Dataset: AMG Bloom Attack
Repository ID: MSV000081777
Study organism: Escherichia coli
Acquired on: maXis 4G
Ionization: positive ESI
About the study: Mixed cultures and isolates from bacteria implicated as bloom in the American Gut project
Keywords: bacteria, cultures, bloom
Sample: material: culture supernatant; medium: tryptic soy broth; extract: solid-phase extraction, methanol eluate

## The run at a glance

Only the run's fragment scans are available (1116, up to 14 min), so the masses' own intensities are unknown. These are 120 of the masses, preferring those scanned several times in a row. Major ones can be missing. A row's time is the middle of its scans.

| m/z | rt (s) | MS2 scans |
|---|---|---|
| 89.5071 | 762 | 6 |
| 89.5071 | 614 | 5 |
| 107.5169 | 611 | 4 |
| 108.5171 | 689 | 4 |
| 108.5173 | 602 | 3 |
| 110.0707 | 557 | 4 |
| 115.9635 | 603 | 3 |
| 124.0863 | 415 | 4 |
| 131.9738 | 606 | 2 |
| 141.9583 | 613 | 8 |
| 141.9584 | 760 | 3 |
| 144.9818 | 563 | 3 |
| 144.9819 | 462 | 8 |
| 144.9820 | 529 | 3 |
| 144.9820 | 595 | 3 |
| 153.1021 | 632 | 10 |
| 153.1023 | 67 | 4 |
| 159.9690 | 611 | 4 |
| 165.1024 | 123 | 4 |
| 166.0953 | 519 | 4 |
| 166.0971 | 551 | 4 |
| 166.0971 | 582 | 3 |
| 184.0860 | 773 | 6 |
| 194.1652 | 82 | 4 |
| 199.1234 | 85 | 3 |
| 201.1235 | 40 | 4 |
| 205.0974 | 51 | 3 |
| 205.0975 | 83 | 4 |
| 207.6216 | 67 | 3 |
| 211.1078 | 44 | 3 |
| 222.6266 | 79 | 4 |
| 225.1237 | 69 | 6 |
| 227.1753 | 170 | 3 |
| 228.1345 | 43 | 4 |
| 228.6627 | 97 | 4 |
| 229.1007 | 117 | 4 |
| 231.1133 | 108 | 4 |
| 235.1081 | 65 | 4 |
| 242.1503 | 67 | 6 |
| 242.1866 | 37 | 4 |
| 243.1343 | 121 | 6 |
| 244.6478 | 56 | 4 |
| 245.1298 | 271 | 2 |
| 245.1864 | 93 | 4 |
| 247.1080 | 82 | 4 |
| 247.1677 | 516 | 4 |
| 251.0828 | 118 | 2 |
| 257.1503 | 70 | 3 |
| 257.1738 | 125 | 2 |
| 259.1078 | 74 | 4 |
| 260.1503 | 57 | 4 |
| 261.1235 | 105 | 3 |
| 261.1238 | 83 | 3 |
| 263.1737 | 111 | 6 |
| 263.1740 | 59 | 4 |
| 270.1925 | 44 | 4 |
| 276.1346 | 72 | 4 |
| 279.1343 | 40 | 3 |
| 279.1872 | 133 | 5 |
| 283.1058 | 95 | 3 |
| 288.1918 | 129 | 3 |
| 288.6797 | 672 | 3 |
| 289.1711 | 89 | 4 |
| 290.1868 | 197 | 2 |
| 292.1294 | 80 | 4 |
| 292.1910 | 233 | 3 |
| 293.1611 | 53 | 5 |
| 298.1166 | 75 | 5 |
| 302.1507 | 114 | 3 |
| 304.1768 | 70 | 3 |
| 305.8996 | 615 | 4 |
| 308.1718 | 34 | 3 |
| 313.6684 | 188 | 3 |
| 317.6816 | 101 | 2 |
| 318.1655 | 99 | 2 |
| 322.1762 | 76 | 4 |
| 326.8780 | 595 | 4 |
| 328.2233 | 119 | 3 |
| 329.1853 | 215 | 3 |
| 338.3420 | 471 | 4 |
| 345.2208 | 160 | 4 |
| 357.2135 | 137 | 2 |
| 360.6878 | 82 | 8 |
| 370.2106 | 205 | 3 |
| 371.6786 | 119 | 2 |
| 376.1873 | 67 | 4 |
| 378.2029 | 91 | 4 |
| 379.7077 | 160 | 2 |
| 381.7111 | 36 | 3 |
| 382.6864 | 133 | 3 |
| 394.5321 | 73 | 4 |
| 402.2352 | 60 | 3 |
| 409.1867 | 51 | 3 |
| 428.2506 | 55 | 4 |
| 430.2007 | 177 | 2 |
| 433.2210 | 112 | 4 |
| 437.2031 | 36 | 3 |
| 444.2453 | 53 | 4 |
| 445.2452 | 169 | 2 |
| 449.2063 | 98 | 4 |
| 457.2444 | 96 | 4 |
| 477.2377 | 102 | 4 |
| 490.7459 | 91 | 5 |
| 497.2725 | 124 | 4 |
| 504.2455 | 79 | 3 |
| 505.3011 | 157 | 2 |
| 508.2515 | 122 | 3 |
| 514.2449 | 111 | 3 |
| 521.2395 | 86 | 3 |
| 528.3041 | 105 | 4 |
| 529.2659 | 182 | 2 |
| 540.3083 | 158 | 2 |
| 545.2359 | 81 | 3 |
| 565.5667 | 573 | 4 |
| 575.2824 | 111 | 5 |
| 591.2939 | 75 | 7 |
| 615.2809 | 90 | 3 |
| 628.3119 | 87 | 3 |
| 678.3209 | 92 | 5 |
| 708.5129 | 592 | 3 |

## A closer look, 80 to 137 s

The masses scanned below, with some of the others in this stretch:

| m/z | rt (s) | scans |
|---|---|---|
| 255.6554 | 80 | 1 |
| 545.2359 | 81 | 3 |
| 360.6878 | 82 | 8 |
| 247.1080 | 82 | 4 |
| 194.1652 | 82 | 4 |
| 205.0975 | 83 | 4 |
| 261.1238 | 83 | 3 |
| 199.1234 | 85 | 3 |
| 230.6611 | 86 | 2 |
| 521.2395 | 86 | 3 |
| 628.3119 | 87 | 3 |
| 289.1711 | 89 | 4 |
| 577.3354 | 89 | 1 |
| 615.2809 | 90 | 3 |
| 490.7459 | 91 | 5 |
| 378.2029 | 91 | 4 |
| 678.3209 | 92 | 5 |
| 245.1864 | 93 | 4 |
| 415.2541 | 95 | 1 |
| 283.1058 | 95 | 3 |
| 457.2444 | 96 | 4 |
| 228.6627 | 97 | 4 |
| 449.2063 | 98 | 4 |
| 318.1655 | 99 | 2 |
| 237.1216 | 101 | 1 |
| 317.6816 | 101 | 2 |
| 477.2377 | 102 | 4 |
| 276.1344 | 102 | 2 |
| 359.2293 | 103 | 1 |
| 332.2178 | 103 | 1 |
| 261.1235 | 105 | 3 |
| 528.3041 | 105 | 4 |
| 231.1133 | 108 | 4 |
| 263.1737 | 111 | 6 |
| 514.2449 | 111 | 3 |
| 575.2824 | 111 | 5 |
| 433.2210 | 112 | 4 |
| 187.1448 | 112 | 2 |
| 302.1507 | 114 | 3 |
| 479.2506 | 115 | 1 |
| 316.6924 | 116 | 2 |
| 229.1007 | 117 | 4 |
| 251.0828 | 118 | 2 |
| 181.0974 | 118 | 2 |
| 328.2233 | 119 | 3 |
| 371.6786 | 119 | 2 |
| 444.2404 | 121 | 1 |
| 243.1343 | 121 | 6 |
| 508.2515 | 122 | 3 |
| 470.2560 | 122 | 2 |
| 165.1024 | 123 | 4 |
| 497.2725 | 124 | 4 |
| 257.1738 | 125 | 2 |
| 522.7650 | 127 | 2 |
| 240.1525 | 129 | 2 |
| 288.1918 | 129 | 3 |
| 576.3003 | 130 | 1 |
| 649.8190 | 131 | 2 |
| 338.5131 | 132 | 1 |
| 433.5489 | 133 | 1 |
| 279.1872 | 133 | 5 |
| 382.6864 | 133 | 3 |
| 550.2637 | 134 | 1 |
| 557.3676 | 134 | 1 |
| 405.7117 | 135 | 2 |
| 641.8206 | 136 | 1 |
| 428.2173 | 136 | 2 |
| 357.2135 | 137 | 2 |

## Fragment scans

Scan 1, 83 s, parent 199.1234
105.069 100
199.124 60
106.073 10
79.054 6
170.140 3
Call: Ion formula C13H15N2+; adduct and structure open. A better scan would help confirm this. Estimated probability 0.97.
Peaks:
- 79.054: C6H7+ (loss of C7H8N2)
- 105.069: C8H9+ (loss of C5H6N2)
- 199.124: C13H15N2+ (precursor)
Candidates, with the chance of each:
- 1-[(3-methylphenyl)methyl]pyridin-1-ium-2-amine, Cc1cccc(C[n+]2ccccc2N)c1 as [M]+: 0.40
- 1-[(3-methylphenyl)methyl]pyridin-4-imine, Cc1cccc(Cn2ccc(=N)cc2)c1 as [M+H]+: 0.11
- 1-[(2-methylphenyl)methyl]pyridin-4-imine, Cc1ccccc1Cn1ccc(=N)cc1 as [M+H]+: 0.07
- not listed: 0.42

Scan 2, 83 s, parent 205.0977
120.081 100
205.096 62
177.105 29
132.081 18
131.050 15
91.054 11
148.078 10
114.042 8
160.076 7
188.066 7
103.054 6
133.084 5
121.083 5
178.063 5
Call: Tentatively O=C1CNC(=O)C(Cc2ccccc2)N1 or a related isomer (C11H12N2O2, [M+H]+). Estimated probability 0.55. Class: Carboxylic acids and derivatives.
Peaks:
- 91.054: C7H7+ (loss of C4H6N2O2)
- 103.054: C8H7+ (loss of C3H6N2O2)
- 120.081: C8H10N+ (loss of C3H3NO2)
- 131.050: C9H7O+ (loss of C2H6N2O)
- 132.081: C9H10N+ (loss of C2H3NO2)
- 160.076: C10H10NO+ (loss of CH3NO)
- 205.096: C11H13N2O2+ (precursor)

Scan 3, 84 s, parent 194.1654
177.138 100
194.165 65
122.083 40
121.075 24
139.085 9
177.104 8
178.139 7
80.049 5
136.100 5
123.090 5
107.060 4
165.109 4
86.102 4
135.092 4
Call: Ion C11H20N3+, likely [M+H]+ of C11H19N3; structure open. Estimated probability 0.86. Class: Diazines.
Peaks:
- 80.049: C5H6N+ (loss of C6H14N2)
- 107.060: C6H7N2+ (loss of C5H13N)
- 121.075: C7H9N2+ (loss of C4H11N)
- 123.090: C7H11N2+ (loss of C4H9N)
- 177.138: C11H17N2+ (loss of NH3)
- 194.165: C11H20N3+ (precursor)

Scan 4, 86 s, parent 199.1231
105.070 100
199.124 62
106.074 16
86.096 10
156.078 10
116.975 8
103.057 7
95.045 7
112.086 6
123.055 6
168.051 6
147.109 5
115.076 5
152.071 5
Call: Ion C13H15N2+, likely [M+H]+ of C13H14N2; structure open. Estimated probability 0.83.
Peaks:
- 105.070: C8H9+ (loss of C5H6N2)
- 199.124: C13H15N2+ (precursor)

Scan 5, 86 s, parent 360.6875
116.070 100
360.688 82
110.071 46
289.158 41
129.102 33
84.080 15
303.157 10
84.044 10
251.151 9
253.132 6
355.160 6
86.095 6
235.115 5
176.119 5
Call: By mass alone: 116.070 C5H10NO2+, 86.095 C5H12N+, 84.080 C5H10N+.

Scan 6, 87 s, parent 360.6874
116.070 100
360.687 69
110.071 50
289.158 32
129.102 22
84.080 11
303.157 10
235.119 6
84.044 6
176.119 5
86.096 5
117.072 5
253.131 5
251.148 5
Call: By mass alone: 116.070 C5H10NO2+, 86.096 C5H12N+, 84.080 C5H10N+.

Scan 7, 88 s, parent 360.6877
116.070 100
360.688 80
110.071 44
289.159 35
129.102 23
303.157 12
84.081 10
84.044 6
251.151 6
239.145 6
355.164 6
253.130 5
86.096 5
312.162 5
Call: By mass alone: 116.070 C5H10NO2+, 86.096 C5H12N+, 84.081 C5H10N+, 84.044 C4H6NO+.

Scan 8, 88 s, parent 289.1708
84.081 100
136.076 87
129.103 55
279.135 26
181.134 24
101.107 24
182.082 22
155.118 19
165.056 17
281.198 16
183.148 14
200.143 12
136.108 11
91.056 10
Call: By mass alone: 101.107 C5H13N2+, 84.081 C5H10N+.

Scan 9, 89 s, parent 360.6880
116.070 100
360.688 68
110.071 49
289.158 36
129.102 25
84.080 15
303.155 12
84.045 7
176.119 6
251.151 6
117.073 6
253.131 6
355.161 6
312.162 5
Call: By mass alone: 116.070 C5H10NO2+, 84.080 C5H10N+, 84.045 C4H6NO+.

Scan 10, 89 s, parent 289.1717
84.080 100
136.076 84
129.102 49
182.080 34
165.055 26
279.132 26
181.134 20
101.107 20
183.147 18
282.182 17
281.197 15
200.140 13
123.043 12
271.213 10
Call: By mass alone: 101.107 C5H13N2+, 84.080 C5H10N+.

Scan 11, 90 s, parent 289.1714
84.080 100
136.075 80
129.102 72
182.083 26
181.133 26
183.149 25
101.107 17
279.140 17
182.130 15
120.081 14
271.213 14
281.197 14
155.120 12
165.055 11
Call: By mass alone: 120.081 C8H10N+, 101.107 C5H13N2+, 84.080 C5H10N+.

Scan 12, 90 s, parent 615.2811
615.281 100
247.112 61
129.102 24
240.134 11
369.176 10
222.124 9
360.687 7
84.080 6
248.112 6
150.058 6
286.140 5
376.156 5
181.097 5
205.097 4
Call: Ion C26H43N6O9S+, likely [M+H]+ of C26H42N6O9S; structure open. Estimated probability 0.80.
Peaks:
- 84.080: C5H10N+
- 129.102: C6H13N2O+
- 150.058: C5H12NO2S+
- 181.097: C9H13N2O2+
- 205.097: C11H13N2O2+
- 222.124: C11H16N3O2+
- 240.134: C11H18N3O3+
- 615.281: C26H43N6O9S+ (precursor)

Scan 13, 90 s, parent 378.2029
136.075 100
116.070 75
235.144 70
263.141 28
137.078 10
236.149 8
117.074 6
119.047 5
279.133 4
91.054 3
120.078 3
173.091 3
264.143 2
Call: Ion C19H28N3O5+, likely [M+H]+ of C19H27N3O5; structure open. Estimated probability 0.96. Class: Carboxylic acids and derivatives.
Peaks:
- 116.070: C5H10NO2+
- 136.075: C8H10NO+
- 235.144: C13H19N2O2+ (loss of C6H9NO3)
Candidates for C19H27N3O5 [M+H]+, with the chance of each:
- Val-Tyr-Pro, CC(C)C(N)C(=O)NC(Cc1ccc(O)cc1)C(=O)N1CCCC1C(=O)O: 0.27
- Tyr-Val-Pro, CC(C)C(NC(=O)C(N)Cc1ccc(O)cc1)C(=O)N1CCCC1C(=O)O: 0.20
- not listed: 0.53

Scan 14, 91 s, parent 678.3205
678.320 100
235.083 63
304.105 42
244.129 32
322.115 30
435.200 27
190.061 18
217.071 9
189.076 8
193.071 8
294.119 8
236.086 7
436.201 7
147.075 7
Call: Ion formula probably C29H44N9O10+. Estimated probability 0.84.
Peaks:
- 147.075: C5H11N2O3+
- 190.061: C9H8N3O2+
- 678.320: C29H44N9O10+ (precursor)

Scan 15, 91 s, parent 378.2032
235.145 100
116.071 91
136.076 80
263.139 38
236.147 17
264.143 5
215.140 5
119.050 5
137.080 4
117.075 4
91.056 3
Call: Ion C19H28N3O5+, likely [M+H]+ of C19H27N3O5; structure open. Estimated probability 0.96. Class: Carboxylic acids and derivatives.
Peaks:
- 116.071: C5H10NO2+
- 119.050: C8H7O+
- 136.076: C8H10NO+
- 215.140: C10H19N2O3+ (loss of C9H9NO2)
- 235.145: C13H19N2O2+ (loss of C6H9NO3)
- 263.139: C14H19N2O3+ (loss of C5H9NO2)
Candidates for C19H27N3O5 [M+H]+, with the chance of each:
- Val-Tyr-Pro, CC(C)C(N)C(=O)NC(Cc1ccc(O)cc1)C(=O)N1CCCC1C(=O)O: 0.27
- Tyr-Val-Pro, CC(C)C(NC(=O)C(N)Cc1ccc(O)cc1)C(=O)N1CCCC1C(=O)O: 0.20
- not listed: 0.53

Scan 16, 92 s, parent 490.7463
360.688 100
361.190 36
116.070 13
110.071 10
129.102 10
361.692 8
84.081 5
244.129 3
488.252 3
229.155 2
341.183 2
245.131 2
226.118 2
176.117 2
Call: By mass alone: 116.070 C5H10NO2+, 84.081 C5H10N+.

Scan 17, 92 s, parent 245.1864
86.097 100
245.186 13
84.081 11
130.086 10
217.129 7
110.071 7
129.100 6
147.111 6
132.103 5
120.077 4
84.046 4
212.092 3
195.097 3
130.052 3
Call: Tentatively Leucylleucine, CC(C)CC(N)C(=O)NC(CC(C)C)C(=O)O or a related isomer (C12H24N2O3, [M+H]+). Estimated probability 0.65. Class: Carboxylic acids and derivatives.
Peaks:
- 84.081: C5H10N+ (loss of C7H15NO3)
- 86.097: C5H12N+ (loss of C7H13NO3)
- 130.086: C6H12NO2+ (loss of C6H13NO)
- 132.103: C6H14NO2+ (loss of C6H11NO)
- 245.186: C12H25N2O3+ (precursor)
Candidates for C12H24N2O3 [M+H]+, with the chance of each:
- Leucylleucine, CC(C)CC(N)C(=O)NC(CC(C)C)C(=O)O: 0.11
- Isoleucylisoleucine, CCC(C)C(N)C(=O)NC(C(=O)O)C(C)CC: 0.06
- H-Leu-Ile-OH, CCC(C)C(NC(=O)C(N)CC(C)C)C(=O)O: 0.06
- H-Ile-Leu-OH, CCC(C)C(N)C(=O)NC(CC(C)C)C(=O)O: 0.03
- not listed: 0.74

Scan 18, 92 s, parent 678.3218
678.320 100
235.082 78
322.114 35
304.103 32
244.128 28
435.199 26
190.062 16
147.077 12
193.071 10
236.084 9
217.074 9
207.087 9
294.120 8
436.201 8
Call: Ion formula probably C29H44N9O10+. Estimated probability 0.84.
Peaks:
- 147.077: C5H11N2O3+
- 190.062: C9H8N3O2+
- 217.074: C15H9N2+
- 678.320: C29H44N9O10+ (precursor)

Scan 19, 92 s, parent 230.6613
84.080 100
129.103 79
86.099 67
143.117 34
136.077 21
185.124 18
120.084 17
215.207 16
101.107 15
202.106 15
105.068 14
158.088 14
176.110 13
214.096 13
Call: No confident match or formula.

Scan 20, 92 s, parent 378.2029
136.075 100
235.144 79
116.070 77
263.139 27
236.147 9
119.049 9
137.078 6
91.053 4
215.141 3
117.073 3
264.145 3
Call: Ion C19H28N3O5+, likely [M+H]+ of C19H27N3O5; structure open. Estimated probability 0.97. Class: Carboxylic acids and derivatives.
Peaks:
- 91.053: C7H7+
- 116.070: C5H10NO2+
- 119.049: C8H7O+
- 136.075: C8H10NO+
- 235.144: C13H19N2O2+ (loss of C6H9NO3)
- 263.139: C14H19N2O3+ (loss of C5H9NO2)
Candidates for C19H27N3O5 [M+H]+, with the chance of each:
- Val-Tyr-Pro, CC(C)C(N)C(=O)NC(Cc1ccc(O)cc1)C(=O)N1CCCC1C(=O)O: 0.27
- Tyr-Val-Pro, CC(C)C(NC(=O)C(N)Cc1ccc(O)cc1)C(=O)N1CCCC1C(=O)O: 0.20
- not listed: 0.53

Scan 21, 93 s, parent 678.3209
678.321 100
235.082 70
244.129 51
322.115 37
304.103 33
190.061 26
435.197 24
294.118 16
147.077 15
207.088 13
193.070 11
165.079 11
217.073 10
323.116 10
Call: Ion formula probably C29H44N9O10+. Estimated probability 0.84.
Peaks:
- 147.077: C5H11N2O3+
- 190.061: C9H8N3O2+
- 678.321: C29H44N9O10+ (precursor)

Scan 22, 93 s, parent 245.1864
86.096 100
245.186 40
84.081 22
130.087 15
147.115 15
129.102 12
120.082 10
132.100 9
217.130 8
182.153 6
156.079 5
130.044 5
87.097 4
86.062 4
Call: Tentatively Leucylleucine, CC(C)CC(N)C(=O)NC(CC(C)C)C(=O)O or a related isomer (C12H24N2O3, [M+H]+). Estimated probability 0.63. Class: Carboxylic acids and derivatives.
Peaks:
- 84.081: C5H10N+ (loss of C7H15NO3)
- 86.062: C4H8NO+ (loss of C8H17NO2)
- 86.096: C5H12N+ (loss of C7H13NO3)
- 120.082: C8H10N+
- 129.102: C6H13N2O+ (loss of C6H12O2)
- 130.087: C6H12NO2+ (loss of C6H13NO)
- 132.100: C6H14NO2+ (loss of C6H11NO)
- 147.115: C11H15+
- 182.153: C11H20NO+ (loss of CH5NO2)
- 245.186: C12H25N2O3+ (precursor)
Candidates for C12H24N2O3 [M+H]+, with the chance of each:
- Leucylleucine, CC(C)CC(N)C(=O)NC(CC(C)C)C(=O)O: 0.11
- Isoleucylisoleucine, CCC(C)C(N)C(=O)NC(C(=O)O)C(C)CC: 0.06
- H-Leu-Ile-OH, CCC(C)C(NC(=O)C(N)CC(C)C)C(=O)O: 0.06
- H-Ile-Leu-OH, CCC(C)C(N)C(=O)NC(CC(C)C)C(=O)O: 0.03
- not listed: 0.74

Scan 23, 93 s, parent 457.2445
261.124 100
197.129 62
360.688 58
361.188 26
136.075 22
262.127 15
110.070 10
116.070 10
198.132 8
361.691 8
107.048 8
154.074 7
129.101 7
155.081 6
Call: Tentatively Mabetailiamide, CC(C)C1NC(=O)C2CCCN2C(=O)C(Cc2ccc(O)cc2)NC(=O)C2CCCN2C1=O or a related isomer (C24H32N4O5, [M+H]+). Estimated probability 0.55. Class: Carboxylic acids and derivatives.
Peaks:
- 110.070: C5H8N3+
- 116.070: C5H10NO2+
- 129.101: C6H13N2O+
- 136.075: C8H10NO+
- 155.081: C7H11N2O2+
- 197.129: C10H17N2O2+
- 261.124: C14H17N2O3+ (loss of C10H16N2O2)

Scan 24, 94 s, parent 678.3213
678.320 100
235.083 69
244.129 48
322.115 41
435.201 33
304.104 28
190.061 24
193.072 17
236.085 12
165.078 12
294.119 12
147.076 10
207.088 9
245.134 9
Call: Ion formula probably C29H44N9O10+. Estimated probability 0.84.
Peaks:
- 147.076: C5H11N2O3+
- 190.061: C9H8N3O2+
- 678.320: C29H44N9O10+ (precursor)

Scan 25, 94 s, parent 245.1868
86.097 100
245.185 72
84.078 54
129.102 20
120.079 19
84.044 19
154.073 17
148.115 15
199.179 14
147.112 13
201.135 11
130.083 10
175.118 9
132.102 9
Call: Ion C12H25N2O3+, likely [M+H]+ of C12H24N2O3; structure open. Estimated probability 0.74. Class: Carboxylic acids and derivatives.
Peaks:
- 84.044: C4H6NO+ (loss of C8H19NO2)
- 86.097: C5H12N+ (loss of C7H13NO3)
- 120.079: C8H10N+
- 129.102: C6H13N2O+ (loss of C6H12O2)
- 132.102: C6H14NO2+ (loss of C6H11NO)
- 147.112: C6H15N2O2+ (loss of C6H10O)
- 199.179: C11H23N2O+ (loss of CH2O2)
- 245.185: C12H25N2O3+ (precursor)

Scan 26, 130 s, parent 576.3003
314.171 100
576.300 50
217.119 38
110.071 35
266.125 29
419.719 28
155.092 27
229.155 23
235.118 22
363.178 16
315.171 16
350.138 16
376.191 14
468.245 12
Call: No annotation.

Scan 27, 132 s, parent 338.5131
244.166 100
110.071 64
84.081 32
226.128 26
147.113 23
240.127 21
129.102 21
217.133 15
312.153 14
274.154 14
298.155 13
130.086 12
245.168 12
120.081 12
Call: By mass alone: 120.081 C8H10N+, 84.081 C5H10N+.

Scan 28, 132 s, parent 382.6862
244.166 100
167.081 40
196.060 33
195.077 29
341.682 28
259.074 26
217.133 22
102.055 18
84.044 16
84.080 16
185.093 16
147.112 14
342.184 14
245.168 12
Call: By mass alone: 102.055 C4H8NO2+, 84.080 C5H10N+.

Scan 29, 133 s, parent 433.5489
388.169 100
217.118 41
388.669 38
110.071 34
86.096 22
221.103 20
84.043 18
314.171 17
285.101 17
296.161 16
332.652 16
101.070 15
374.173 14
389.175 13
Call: By mass alone: 101.070 C4H9N2O+, 86.096 C5H12N+.

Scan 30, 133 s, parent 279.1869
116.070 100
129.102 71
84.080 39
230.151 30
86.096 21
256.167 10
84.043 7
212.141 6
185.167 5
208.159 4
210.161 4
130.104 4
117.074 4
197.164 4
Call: By mass alone: 116.070 C5H10NO2+, 86.096 C5H12N+, 84.080 C5H10N+.

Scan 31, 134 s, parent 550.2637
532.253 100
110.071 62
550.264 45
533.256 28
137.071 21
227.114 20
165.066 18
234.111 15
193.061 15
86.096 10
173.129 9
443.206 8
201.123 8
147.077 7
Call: Losses from the precursor: H2O to 532.253. By mass alone: 86.096 C5H12N+.

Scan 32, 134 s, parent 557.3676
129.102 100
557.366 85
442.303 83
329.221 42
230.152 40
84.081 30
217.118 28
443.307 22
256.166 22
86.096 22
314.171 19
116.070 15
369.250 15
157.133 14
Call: Tentatively CCC(C)C(NC(=O)C(NC(=O)C(CCCCN)NC(=O)C(N)C(C)O)C(C)C)C(=O)N1CCCC1C(=O)O or a related isomer (C26H48N6O7, [M+H]+). Estimated probability 0.51.
Peaks:
- 84.081: C5H10N+
- 86.096: C5H12N+
- 116.070: C5H10NO2+
- 129.102: C6H13N2O+
- 157.133: C8H17N2O+
- 314.171: C14H24N3O5+
- 329.221: C15H29N4O4+
- 442.303: C21H40N5O5+ (loss of C5H9NO2)
- 557.366: C26H49N6O7+ (precursor)

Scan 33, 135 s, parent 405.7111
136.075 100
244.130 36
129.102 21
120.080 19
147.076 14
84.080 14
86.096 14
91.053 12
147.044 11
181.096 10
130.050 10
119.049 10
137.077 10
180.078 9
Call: By mass alone: 86.096 C5H12N+, 84.080 C5H10N+.

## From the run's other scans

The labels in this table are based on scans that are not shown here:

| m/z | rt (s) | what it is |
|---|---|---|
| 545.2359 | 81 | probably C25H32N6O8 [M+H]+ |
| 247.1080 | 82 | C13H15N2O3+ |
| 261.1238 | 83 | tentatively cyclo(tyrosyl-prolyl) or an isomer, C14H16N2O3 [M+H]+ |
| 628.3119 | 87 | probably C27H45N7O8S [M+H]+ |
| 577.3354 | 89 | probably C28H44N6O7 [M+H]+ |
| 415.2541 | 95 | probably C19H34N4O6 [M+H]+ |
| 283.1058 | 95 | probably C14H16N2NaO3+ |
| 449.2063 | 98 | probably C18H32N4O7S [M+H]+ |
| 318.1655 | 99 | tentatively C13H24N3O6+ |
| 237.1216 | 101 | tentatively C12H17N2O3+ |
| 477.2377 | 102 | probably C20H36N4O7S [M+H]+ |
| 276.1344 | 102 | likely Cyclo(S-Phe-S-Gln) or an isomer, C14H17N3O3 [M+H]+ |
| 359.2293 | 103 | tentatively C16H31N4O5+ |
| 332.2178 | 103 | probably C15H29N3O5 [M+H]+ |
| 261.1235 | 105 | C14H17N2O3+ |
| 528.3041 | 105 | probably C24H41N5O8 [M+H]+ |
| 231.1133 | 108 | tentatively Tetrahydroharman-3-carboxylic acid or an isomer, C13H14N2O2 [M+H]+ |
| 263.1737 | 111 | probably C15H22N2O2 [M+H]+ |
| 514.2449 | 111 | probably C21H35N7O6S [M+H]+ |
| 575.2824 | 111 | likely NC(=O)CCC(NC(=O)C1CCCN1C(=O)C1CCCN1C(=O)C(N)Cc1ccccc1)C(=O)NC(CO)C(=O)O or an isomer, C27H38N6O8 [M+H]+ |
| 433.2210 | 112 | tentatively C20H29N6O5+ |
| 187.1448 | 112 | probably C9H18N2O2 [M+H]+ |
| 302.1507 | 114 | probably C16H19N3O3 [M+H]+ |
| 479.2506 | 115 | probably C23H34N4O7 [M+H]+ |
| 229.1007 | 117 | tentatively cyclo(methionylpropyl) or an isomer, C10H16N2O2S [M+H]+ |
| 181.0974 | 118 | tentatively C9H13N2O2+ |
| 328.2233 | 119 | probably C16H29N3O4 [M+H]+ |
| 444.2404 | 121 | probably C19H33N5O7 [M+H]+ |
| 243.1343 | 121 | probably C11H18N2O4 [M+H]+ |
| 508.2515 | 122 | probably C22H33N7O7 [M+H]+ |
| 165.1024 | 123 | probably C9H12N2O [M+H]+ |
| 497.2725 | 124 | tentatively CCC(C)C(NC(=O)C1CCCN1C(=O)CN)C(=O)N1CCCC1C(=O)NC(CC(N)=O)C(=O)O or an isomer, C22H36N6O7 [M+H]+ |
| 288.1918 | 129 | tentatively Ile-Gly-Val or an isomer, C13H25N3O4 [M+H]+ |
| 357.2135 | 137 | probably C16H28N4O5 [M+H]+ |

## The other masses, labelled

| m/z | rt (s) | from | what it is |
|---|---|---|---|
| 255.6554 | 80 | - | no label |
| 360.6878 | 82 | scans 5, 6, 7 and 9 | no label |
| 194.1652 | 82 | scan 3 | probably C11H19N3 [M+H]+ |
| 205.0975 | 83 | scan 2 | tentatively O=C1CNC(=O)C(Cc2ccccc2)N1 or an isomer, C11H12N2O2 [M+H]+ |
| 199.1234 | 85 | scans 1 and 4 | probably C13H14N2 [M+H]+ |
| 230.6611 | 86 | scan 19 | no label |
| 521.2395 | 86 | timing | probably [2M+H]+ of the molecule that gives 261.1238 (tentatively cyclo(tyrosyl-prolyl) or an isomer) |
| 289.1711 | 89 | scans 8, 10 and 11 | no label |
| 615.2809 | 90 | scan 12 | probably C26H42N6O9S [M+H]+ |
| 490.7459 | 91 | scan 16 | no label |
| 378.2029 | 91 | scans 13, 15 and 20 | probably C19H27N3O5 [M+H]+ |
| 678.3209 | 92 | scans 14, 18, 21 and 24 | tentatively C29H44N9O10+ |
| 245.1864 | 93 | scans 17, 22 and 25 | tentatively Leucylleucine or an isomer, C12H24N2O3 [M+H]+ |
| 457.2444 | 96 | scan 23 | tentatively Mabetailiamide or an isomer, C24H32N4O5 [M+H]+ |
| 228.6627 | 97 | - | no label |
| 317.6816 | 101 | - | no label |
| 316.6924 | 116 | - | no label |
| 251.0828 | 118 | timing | probably [M+Na]+ of the molecule that gives 229.1007 (tentatively cyclo(methionylpropyl) or an isomer) |
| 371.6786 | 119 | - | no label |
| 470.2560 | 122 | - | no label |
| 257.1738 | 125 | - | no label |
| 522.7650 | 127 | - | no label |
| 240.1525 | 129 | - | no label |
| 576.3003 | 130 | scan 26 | no label |
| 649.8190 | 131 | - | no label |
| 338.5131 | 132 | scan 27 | no label |
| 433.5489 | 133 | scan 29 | no label |
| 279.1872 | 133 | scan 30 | no label |
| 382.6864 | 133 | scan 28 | no label |
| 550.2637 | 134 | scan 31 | no label |
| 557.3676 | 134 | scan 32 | tentatively CCC(C)C(NC(=O)C(NC(=O)C(CCCCN)NC(=O)C(N)C(C)O)C(C)C)C(=O)N1CCCC1C(=O)O or an isomer, C26H48N6O7 [M+H]+ |
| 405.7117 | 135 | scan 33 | no label |
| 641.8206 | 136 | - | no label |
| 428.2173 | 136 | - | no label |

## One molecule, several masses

- At 83 s, 2 masses probably come from one molecule, tentatively cyclo(tyrosyl-prolyl) or an isomer (C14H16N2O3): 261.1238 [M+H]+ and 521.2395 [2M+H]+.
- At 117 s, 2 masses probably come from one molecule, tentatively cyclo(methionylpropyl) or an isomer (C10H16N2O2S): 229.1007 [M+H]+ and 251.0828 [M+Na]+.